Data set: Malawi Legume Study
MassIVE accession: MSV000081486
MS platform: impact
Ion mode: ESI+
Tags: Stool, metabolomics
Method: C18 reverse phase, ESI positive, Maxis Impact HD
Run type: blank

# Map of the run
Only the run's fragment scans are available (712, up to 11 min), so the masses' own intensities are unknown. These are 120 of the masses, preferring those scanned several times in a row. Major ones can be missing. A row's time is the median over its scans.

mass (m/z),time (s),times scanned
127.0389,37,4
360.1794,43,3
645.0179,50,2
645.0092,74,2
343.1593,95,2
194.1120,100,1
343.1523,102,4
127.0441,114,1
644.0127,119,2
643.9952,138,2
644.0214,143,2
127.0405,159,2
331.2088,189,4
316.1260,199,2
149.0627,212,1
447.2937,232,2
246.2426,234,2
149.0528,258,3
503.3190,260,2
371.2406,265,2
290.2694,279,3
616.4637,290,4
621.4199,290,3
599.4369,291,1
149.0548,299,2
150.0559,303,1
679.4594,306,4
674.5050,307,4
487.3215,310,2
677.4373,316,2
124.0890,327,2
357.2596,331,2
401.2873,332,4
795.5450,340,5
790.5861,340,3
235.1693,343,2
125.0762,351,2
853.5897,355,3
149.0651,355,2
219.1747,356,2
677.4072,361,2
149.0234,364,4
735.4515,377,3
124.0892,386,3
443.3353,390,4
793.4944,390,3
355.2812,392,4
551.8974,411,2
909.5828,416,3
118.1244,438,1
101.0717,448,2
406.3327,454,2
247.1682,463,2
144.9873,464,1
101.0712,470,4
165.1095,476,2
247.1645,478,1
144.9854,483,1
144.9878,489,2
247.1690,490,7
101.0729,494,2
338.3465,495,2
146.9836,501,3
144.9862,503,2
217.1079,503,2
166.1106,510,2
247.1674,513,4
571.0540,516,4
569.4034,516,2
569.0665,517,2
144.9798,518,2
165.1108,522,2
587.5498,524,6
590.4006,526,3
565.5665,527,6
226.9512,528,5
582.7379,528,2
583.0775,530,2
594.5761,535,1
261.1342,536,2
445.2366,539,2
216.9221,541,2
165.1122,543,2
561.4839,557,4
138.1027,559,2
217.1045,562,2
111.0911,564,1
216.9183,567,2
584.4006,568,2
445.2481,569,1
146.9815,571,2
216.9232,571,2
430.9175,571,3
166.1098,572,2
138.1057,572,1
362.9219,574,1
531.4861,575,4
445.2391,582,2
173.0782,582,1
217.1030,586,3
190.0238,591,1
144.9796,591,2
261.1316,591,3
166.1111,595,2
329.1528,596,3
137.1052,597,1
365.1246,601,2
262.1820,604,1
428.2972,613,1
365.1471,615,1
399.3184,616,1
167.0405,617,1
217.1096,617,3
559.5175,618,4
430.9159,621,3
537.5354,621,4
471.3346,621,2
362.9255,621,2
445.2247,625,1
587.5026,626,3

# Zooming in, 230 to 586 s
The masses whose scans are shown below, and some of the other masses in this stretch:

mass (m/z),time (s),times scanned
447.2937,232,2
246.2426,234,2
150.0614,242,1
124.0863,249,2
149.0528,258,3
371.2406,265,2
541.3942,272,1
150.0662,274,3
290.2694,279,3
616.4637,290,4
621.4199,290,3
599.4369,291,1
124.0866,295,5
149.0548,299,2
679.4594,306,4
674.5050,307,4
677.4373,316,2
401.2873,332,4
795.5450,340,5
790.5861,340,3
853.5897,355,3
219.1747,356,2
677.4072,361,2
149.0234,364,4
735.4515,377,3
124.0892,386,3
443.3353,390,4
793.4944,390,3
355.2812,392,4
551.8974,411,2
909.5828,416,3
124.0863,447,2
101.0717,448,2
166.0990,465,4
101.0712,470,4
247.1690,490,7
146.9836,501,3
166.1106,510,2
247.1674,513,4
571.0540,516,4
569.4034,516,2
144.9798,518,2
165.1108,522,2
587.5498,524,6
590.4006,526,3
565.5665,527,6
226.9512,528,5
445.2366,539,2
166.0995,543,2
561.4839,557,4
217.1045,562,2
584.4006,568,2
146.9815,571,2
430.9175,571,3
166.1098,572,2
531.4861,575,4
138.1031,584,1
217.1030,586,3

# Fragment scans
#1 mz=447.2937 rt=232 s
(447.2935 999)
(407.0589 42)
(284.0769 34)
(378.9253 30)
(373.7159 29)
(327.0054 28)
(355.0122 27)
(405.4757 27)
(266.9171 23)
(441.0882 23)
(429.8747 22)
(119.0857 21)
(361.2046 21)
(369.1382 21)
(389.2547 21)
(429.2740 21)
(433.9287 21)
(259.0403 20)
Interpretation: Best ion formula, uncertain: C21H44NaO8+. This ion alone may not settle the call.

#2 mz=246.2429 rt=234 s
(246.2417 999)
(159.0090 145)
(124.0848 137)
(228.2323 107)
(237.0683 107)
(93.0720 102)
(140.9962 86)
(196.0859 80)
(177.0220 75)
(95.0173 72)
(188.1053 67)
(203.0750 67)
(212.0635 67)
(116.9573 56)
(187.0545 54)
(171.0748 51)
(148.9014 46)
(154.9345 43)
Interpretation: Best ion formula, uncertain: C14H32NO2+.

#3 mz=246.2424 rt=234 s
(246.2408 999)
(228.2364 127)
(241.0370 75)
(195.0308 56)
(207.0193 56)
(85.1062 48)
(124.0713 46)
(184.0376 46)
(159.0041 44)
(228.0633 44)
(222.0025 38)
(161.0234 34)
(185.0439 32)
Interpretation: Best ion formula, uncertain: C14H32NO2+.

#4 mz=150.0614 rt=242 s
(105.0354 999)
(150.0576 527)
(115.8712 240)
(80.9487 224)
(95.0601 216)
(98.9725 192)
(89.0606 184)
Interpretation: No annotation.

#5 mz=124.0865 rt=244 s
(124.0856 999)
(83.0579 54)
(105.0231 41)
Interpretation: Composition C6H10N3+; not identified further. A better scan would help confirm this.

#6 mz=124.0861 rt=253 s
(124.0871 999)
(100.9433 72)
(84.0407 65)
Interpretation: Composition C6H10N3+; not identified further. A better scan would help confirm this.

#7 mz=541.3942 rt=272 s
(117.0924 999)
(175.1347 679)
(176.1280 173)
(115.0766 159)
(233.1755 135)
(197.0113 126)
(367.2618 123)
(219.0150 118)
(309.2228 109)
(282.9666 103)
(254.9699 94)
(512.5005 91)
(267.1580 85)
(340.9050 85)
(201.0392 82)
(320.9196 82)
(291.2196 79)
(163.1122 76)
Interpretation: Composition C27H57O10+; not identified further. A better scan would help confirm this.

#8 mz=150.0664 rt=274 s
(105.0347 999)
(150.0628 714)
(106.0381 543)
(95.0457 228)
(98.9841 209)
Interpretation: Best ion formula, uncertain: C6H13O2S+. The selected precursor is its M+1 isotope peak.

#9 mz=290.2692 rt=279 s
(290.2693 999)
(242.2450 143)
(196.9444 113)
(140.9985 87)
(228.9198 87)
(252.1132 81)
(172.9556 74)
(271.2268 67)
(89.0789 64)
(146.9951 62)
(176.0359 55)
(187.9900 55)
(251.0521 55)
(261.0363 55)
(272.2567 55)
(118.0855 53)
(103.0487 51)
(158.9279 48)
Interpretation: Best ion formula, uncertain: C16H36NO3+. A better scan would help confirm this.

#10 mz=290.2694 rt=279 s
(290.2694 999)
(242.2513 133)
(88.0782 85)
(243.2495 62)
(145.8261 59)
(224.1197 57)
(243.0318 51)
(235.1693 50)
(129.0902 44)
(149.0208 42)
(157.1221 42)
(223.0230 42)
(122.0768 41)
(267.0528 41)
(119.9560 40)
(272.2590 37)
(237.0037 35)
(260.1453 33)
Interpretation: Best ion formula, uncertain: C16H36NO3+.

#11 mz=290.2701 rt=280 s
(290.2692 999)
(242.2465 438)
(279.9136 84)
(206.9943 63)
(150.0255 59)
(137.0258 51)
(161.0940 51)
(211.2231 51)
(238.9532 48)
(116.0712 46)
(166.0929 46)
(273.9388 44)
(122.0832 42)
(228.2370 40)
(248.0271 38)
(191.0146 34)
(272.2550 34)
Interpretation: Composition C16H36NO3+; not identified further. A better scan would help confirm this.

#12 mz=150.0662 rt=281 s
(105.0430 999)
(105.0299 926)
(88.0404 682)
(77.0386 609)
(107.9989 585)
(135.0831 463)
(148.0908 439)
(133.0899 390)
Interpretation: Best ion formula, uncertain: C7H8N3O+. A better scan would help confirm this.

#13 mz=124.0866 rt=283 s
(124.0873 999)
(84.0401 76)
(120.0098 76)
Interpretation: Composition C6H10N3+; not identified further. A better scan would help confirm this.

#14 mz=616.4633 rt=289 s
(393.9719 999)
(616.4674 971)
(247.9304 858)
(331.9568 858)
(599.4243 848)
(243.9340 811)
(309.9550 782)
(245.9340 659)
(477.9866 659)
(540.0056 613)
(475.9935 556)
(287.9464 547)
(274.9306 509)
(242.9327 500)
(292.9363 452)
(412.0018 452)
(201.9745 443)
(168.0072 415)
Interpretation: Best ion formula, uncertain: C30H66NO11+. A better scan would help confirm this. Much of the strong signal is not assigned to this ion.

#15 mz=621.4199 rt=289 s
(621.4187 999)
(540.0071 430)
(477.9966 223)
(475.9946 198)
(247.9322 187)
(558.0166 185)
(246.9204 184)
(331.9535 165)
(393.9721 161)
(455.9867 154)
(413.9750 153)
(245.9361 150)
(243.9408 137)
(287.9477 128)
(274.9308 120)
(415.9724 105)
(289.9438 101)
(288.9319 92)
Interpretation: Best ion formula, uncertain: C30H62NaO11+. This ion alone may not settle the call. Much of the strong signal is not assigned to this ion.

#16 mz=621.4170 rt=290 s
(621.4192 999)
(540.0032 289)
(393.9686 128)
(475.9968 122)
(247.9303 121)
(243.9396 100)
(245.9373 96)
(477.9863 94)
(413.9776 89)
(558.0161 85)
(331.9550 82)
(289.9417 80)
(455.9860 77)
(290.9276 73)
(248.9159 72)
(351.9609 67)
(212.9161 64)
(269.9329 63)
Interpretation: Composition C30H62NaO11+; not identified further. This ion alone may not settle the call.

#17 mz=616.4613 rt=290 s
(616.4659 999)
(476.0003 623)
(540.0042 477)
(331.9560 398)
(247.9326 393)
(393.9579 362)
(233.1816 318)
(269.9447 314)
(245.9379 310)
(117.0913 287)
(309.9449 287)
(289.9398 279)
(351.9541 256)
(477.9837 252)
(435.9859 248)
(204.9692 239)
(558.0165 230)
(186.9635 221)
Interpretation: Composition C30H66NO11+; not identified further. A better scan would help confirm this. Much of the strong signal is not assigned to this ion.

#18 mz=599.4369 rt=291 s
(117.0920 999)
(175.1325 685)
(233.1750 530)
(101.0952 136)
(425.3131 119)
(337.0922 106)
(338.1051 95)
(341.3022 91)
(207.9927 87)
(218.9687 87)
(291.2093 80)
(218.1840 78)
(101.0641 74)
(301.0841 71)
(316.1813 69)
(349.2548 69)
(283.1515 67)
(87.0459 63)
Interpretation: Tentatively PPG (10), CC(O)COC(C)COC(C)COC(C)COC(C)COC(C)COC(C)COC(C)COC(C)COC(C)CO (C30H62O11, [M+H]+). Class: Organooxygen compounds.
Possible structures for C30H62O11 [M+H]+ (probability):
0.63 PPG (10), CC(O)COC(C)COC(C)COC(C)COC(C)COC(C)COC(C)COC(C)COC(C)COC(C)CO
0.16 CC(O)COC(C)COC(C)COC(C)COC(C)COCC(C)OCC(C)OCC(C)OCC(C)OCC(C)O
0.21 not listed
Peak assignments:
m/z 425.3131 C21H45O8+
m/z 291.2093 C22H27+
m/z 233.1750 C12H25O4+
m/z 175.1325 C9H19O3+
m/z 117.0920 C6H13O2+
m/z 101.0952 C6H13O+

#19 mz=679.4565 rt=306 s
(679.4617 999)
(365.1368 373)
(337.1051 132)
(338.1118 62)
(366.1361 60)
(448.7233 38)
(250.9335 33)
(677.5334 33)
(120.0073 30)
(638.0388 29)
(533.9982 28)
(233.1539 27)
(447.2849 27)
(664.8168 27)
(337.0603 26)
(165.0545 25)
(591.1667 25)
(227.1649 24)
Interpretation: Best ion formula, uncertain: C33H68NaO12+. This ion alone may not settle the call.

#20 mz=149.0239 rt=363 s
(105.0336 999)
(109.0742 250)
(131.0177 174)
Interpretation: Composition C8H5O3+; not identified further.
Peak assignments:
m/z 105.0336 C7H5O+ (loss of CO2)

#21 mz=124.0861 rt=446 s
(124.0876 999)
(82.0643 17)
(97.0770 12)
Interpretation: Composition C6H10N3+; not identified further.
Peak assignments:
m/z 124.0876 C6H10N3+ precursor
m/z 97.0770 C5H9N2+ (loss of HCN)
m/z 82.0643 C5H8N+ (loss of CH2N2)

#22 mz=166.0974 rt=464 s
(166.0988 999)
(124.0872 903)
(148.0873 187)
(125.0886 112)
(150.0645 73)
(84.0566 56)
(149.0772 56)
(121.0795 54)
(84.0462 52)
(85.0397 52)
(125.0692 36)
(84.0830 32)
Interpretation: C8H12N3O+; most likely C8H11N3O as [M+H]+. No structure assigned.
Peak assignments:
m/z 166.0988 C8H12N3O+ precursor
m/z 148.0873 C8H10N3+ (loss of H2O)
m/z 124.0872 C6H10N3+ (loss of C2H2O)
m/z 85.0397 C3H5N2O+ (loss of C5H7N)
m/z 84.0566 C3H6N3+ (loss of C5H6O)

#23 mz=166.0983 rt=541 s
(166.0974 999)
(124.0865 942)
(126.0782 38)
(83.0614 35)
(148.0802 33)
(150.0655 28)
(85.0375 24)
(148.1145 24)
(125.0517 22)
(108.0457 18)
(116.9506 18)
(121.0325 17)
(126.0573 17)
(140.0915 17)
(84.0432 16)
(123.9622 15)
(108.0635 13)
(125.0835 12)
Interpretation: C8H12N3O+; most likely C8H11N3O as [M+H]+. No structure assigned. Class: Organonitrogen compounds.
Possible structures for C8H11N3O [M+H]+ (probability):
0.08 N-(2,5-dimethylpyrimidin-4-yl)acetamide, CC(=O)Nc1nc(C)ncc1C (in silico)
0.06 N-(2,6-dimethylpyrimidin-4-yl)acetamide, CC(=O)Nc1cc(C)nc(C)n1 (in silico)
0.06 N-(4,6-dimethylpyrimidin-2-yl)acetamide, CC(=O)Nc1nc(C)cc(C)n1
0.80 not listed
Peak assignments:
m/z 166.0974 C8H12N3O+ precursor
m/z 124.0865 C6H10N3+ (loss of C2H2O)

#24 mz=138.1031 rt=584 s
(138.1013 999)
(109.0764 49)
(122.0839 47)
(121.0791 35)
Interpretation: C7H12N3+; most likely C7H11N3 as [M+H]+. No structure assigned.
Possible structures for C7H11N3 [M+H]+ (probability):
0.30 (4,6-dimethylpyrimidin-2-yl)methanamine, Cc1cc(C)nc(CN)n1
0.11 4-(aminomethyl)-6-methylpyridin-2-amine, Cc1cc(CN)cc(N)n1
0.06 N-(2-hydrazinylcyclohexa-1,3-dien-1-yl)methanimine, C=NC1=C(NN)C=CCC1
0.53 not listed
Peak assignments:
m/z 138.1013 C7H12N3+ precursor
m/z 109.0764 C6H9N2+ (loss of CH3N)

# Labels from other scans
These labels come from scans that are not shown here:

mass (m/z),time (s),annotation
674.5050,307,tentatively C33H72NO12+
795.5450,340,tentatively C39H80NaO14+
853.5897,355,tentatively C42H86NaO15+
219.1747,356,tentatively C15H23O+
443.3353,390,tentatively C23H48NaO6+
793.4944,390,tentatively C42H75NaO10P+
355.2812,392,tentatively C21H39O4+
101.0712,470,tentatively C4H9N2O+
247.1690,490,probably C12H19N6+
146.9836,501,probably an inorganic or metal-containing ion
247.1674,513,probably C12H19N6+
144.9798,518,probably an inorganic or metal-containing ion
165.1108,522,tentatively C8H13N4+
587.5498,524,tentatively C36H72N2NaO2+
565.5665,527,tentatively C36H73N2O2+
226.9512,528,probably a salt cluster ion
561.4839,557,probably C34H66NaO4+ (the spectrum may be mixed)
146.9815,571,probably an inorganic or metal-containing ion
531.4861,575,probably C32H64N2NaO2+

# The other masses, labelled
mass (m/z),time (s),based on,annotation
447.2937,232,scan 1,tentatively C21H44NaO8+
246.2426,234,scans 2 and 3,tentatively C14H32NO2+
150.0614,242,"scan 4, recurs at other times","unknown (perhaps background, or a peak's tail)"
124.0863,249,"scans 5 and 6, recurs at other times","probably C6H10N3+ (perhaps background, or a peak's tail)"
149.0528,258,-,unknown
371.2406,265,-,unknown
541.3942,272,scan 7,probably C27H57O10+
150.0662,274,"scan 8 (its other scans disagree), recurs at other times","perhaps an isotope peak of C6H13O2S+ (perhaps background, or a peak's tail)"
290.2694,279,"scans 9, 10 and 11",tentatively C16H36NO3+
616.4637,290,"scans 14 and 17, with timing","probably [M+NH4]+ of the molecule that gives 599.4369 (tentatively PPG (10)), usually a lab contaminant"
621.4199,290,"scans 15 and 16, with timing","probably [M+Na]+ of the molecule that gives 599.4369 (tentatively PPG (10)), usually a lab contaminant"
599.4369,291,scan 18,"tentatively PPG (10), C30H62O11 [M+H]+, usually a lab contaminant"
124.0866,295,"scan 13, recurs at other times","probably C6H10N3+ (perhaps background, or a peak's tail)"
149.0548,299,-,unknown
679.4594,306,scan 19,tentatively C33H68NaO12+
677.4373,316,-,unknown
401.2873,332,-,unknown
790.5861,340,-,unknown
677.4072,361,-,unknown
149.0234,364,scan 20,C8H5O3+
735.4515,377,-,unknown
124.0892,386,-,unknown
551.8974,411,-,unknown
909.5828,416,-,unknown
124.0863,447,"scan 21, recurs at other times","C6H10N3+ (perhaps background, or a peak's tail)"
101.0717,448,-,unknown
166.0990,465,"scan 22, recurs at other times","probably C8H11N3O [M+H]+ (perhaps background, or a peak's tail)"
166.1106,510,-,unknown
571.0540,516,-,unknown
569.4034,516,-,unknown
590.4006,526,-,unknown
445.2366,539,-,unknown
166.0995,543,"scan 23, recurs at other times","probably C8H11N3O [M+H]+ (perhaps background, or a peak's tail)"
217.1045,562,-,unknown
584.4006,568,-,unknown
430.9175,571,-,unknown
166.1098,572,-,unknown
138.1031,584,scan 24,probably C7H11N3 [M+H]+
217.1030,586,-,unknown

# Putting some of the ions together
- At 291 s, 3 masses probably come from one molecule, tentatively PPG (10) (C30H62O11), usually a lab contaminant: 599.4369 [M+H]+, 621.4199 [M+Na]+ and 616.4637 [M+NH4]+.